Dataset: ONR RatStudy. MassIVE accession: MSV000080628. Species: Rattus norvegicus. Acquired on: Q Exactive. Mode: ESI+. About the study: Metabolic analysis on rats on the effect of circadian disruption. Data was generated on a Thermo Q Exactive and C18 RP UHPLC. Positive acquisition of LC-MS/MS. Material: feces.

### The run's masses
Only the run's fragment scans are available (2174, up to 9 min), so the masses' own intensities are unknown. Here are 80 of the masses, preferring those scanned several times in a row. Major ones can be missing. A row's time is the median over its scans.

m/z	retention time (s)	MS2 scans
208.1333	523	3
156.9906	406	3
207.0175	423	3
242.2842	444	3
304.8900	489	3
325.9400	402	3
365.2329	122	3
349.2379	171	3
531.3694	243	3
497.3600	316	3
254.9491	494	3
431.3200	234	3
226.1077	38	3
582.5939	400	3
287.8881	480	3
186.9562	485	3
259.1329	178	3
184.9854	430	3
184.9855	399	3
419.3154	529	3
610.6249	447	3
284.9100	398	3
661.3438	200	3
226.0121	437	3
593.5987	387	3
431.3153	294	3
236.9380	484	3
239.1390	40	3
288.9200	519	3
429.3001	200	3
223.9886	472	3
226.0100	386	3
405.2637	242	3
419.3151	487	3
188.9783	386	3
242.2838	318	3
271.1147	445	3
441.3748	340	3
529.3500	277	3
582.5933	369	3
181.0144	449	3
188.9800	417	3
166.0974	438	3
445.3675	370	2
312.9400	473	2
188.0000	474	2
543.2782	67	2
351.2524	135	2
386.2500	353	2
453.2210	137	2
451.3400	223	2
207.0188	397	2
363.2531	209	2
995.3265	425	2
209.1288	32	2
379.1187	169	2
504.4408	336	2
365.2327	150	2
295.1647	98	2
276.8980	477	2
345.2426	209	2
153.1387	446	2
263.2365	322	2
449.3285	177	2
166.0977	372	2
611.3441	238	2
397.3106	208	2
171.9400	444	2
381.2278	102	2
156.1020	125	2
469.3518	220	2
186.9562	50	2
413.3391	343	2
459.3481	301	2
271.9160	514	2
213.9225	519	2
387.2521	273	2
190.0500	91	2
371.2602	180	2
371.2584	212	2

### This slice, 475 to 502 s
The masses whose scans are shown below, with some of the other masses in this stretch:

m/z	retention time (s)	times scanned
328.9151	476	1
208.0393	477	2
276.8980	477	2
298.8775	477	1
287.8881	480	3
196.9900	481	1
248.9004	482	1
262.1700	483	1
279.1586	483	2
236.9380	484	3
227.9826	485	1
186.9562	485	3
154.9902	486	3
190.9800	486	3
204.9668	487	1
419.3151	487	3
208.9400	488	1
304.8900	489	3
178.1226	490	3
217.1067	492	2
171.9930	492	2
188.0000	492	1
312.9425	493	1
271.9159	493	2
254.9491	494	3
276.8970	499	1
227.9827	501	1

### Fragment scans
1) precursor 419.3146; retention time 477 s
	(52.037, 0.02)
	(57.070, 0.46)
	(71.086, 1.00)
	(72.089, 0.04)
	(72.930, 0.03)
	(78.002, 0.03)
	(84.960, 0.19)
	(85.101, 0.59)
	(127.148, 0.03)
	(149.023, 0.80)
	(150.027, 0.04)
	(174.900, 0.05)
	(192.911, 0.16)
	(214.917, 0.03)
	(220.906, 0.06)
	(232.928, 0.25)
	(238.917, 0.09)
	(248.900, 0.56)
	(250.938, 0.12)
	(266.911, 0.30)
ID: Likely formula C26H42O4 ([M+H]+, ion C26H43O4+). Estimated probability 0.99. Likely class: Benzene and substituted derivatives.
Peak assignments:
- 149.023 = C8H5O3+
- 85.101 = C6H13+
- 71.086 = C5H11+
- 57.070 = C4H9+

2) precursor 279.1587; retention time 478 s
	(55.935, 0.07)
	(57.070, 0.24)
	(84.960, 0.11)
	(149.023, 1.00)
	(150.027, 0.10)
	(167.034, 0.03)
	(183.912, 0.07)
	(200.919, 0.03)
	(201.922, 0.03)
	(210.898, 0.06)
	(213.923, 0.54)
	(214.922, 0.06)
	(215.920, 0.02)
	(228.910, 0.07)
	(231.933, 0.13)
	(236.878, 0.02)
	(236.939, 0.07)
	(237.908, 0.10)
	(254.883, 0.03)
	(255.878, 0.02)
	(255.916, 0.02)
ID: Likely formula C16H22O4 ([M+H]+, ion C16H23O4+). Estimated probability 0.98. Likely class: Benzene and substituted derivatives.
Chance of each structure for C16H22O4 [M+H]+:
- 0.17 Dibutyl phthalate, CCCCOC(=O)c1ccccc1C(=O)OCCCC
- 0.08 Diisobutyl phthalate, CC(C)COC(=O)c1ccccc1C(=O)OCC(C)C
- 0.07 Octyl hydrogen phthalate, CCCCCCCCOC(=O)c1ccccc1C(=O)O
- 0.04 di-sec-butyl phthalate, CCC(C)OC(=O)c1ccccc1C(=O)OC(C)CC
- 0.04 MEHP, CCCCC(CC)COC(=O)c1ccccc1C(=O)O
- 0.60 not listed
Peak assignments:
- 149.023 = C8H5O3+ loss of C8H18O
- 57.070 = C4H9+

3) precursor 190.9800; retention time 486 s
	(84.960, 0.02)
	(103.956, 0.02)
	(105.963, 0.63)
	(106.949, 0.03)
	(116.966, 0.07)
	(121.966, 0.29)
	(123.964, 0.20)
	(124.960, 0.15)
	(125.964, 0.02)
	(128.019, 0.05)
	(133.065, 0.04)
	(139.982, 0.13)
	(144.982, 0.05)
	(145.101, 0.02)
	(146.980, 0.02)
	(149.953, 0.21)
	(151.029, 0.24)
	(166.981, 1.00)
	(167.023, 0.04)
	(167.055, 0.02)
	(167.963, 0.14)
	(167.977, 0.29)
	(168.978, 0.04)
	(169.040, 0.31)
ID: Likely inorganic or metal-containing ion. Estimated probability 0.80.

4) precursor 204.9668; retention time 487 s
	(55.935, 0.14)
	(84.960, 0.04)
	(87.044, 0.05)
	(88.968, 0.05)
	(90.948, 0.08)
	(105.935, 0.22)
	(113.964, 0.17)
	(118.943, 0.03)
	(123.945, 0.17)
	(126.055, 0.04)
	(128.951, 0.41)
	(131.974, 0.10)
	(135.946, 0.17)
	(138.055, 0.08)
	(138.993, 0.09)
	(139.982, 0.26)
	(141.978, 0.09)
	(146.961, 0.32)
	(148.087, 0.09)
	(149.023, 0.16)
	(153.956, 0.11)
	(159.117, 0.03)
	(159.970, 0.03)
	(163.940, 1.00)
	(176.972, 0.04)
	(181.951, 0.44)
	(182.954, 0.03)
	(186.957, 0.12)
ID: Likely inorganic or metal-containing ion. Estimated probability 0.80.

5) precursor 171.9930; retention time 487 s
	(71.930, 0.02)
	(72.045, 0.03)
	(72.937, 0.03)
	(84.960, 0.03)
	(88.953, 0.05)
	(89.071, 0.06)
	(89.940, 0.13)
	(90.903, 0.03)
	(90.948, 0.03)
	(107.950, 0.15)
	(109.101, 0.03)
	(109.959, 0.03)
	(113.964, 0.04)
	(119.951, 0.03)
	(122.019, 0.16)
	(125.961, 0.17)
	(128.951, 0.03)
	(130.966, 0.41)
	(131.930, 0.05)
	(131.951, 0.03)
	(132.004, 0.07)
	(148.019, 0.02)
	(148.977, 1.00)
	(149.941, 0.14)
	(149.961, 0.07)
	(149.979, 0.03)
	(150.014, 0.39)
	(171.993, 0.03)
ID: Likely inorganic or metal-containing ion. Estimated probability 0.80.

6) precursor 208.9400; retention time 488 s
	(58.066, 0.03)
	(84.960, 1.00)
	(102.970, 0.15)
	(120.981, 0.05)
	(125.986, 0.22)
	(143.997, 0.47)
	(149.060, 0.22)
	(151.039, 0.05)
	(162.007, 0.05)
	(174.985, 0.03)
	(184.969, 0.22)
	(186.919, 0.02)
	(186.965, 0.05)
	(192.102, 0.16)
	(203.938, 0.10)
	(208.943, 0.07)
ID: Likely inorganic or metal-containing ion. This scan alone may not settle the call. Estimated probability 0.75.

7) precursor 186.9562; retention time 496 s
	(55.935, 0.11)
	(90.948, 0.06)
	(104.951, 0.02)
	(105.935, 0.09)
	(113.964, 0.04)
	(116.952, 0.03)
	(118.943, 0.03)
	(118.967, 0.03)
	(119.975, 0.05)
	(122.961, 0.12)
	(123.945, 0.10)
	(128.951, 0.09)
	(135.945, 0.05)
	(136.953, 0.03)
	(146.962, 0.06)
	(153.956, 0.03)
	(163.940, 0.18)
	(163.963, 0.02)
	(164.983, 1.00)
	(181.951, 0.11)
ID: Likely inorganic or metal-containing ion. Estimated probability 0.80.

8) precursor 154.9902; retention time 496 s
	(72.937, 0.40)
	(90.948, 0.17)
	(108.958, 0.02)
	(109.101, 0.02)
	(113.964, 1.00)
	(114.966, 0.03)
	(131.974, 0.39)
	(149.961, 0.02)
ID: Likely inorganic or metal-containing ion. Estimated probability 0.80.

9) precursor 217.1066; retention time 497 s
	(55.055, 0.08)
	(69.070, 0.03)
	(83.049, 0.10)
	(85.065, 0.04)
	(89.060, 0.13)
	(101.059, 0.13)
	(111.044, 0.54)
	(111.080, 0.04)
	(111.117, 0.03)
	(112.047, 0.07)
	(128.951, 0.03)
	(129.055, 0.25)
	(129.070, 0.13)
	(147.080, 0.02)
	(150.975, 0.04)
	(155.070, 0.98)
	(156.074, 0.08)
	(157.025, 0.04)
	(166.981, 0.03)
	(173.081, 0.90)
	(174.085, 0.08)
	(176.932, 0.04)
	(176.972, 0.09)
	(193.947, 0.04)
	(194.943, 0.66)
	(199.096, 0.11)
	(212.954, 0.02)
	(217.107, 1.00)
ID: Tentatively Lactone G (AA-DEG), O=C1CCCCC(=O)OCCOCCO1 or a related isomer (C10H16O5, [M+H]+). Estimated probability 0.59.
Chance of each structure for C10H16O5 [M+H]+:
- 0.44 Lactone G (AA-DEG), O=C1CCCCC(=O)OCCOCCO1
- 0.56 not listed
Peak assignments:
- 217.107 = C10H17O5+ precursor
- 199.096 = C10H15O4+ loss of H2O
- 173.081 = C8H13O4+ loss of C2H4O
- 155.070 = C8H11O3+ loss of C2H6O2
- 129.055 = C6H9O3+ loss of C4H8O2
- 111.044 = C6H7O2+ loss of C4H10O3
- 101.059 = C5H9O2+ loss of C5H8O3
- 89.060 = C4H9O2+ loss of C6H8O3
- 83.049 = C5H7O+ loss of C5H10O4
- 55.055 = C4H7+ loss of C6H10O5

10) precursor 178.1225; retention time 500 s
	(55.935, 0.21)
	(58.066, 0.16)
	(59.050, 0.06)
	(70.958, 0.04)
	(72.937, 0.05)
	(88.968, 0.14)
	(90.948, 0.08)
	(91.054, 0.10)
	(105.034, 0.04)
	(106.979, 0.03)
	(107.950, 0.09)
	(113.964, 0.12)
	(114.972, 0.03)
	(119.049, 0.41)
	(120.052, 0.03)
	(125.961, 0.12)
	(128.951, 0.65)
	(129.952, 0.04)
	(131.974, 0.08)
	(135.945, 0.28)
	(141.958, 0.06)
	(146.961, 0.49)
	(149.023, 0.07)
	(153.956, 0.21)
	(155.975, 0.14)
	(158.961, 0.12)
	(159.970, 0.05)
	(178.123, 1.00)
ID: The ion is C11H16NO+. This scan alone may not settle the call. Much of the strong signal is not assigned to this ion.

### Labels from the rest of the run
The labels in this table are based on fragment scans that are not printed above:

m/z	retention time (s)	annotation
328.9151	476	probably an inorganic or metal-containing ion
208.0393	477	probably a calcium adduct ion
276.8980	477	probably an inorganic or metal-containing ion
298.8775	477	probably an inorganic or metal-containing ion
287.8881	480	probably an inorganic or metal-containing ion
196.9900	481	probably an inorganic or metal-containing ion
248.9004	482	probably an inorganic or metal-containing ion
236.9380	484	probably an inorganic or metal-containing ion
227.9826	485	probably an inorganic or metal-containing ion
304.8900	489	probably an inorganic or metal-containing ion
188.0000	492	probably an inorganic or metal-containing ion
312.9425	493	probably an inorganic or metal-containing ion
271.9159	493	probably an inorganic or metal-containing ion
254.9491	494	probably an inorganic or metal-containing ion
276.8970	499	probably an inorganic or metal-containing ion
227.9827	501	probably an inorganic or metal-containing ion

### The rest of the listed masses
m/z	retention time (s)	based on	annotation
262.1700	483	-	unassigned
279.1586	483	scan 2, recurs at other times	probably C16H22O4 [M+H]+ (perhaps background, or a peak's tail)
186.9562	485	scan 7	probably an inorganic or metal-containing ion
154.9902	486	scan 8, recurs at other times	probably an inorganic or metal-containing ion (perhaps background, or a peak's tail)
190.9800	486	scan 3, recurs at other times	probably an inorganic or metal-containing ion (perhaps background, or a peak's tail)
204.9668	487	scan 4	probably an inorganic or metal-containing ion
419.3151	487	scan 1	probably C26H42O4 [M+H]+
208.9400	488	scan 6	probably an inorganic or metal-containing ion
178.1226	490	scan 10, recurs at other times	probably C11H16NO+ (the spectrum may be mixed) (perhaps background, or a peak's tail)
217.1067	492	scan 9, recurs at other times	tentatively Lactone G (AA-DEG) or an isomer, C10H16O5 [M+H]+, usually a lab contaminant (perhaps background, or a peak's tail)
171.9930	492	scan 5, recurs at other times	probably an inorganic or metal-containing ion (perhaps background, or a peak's tail)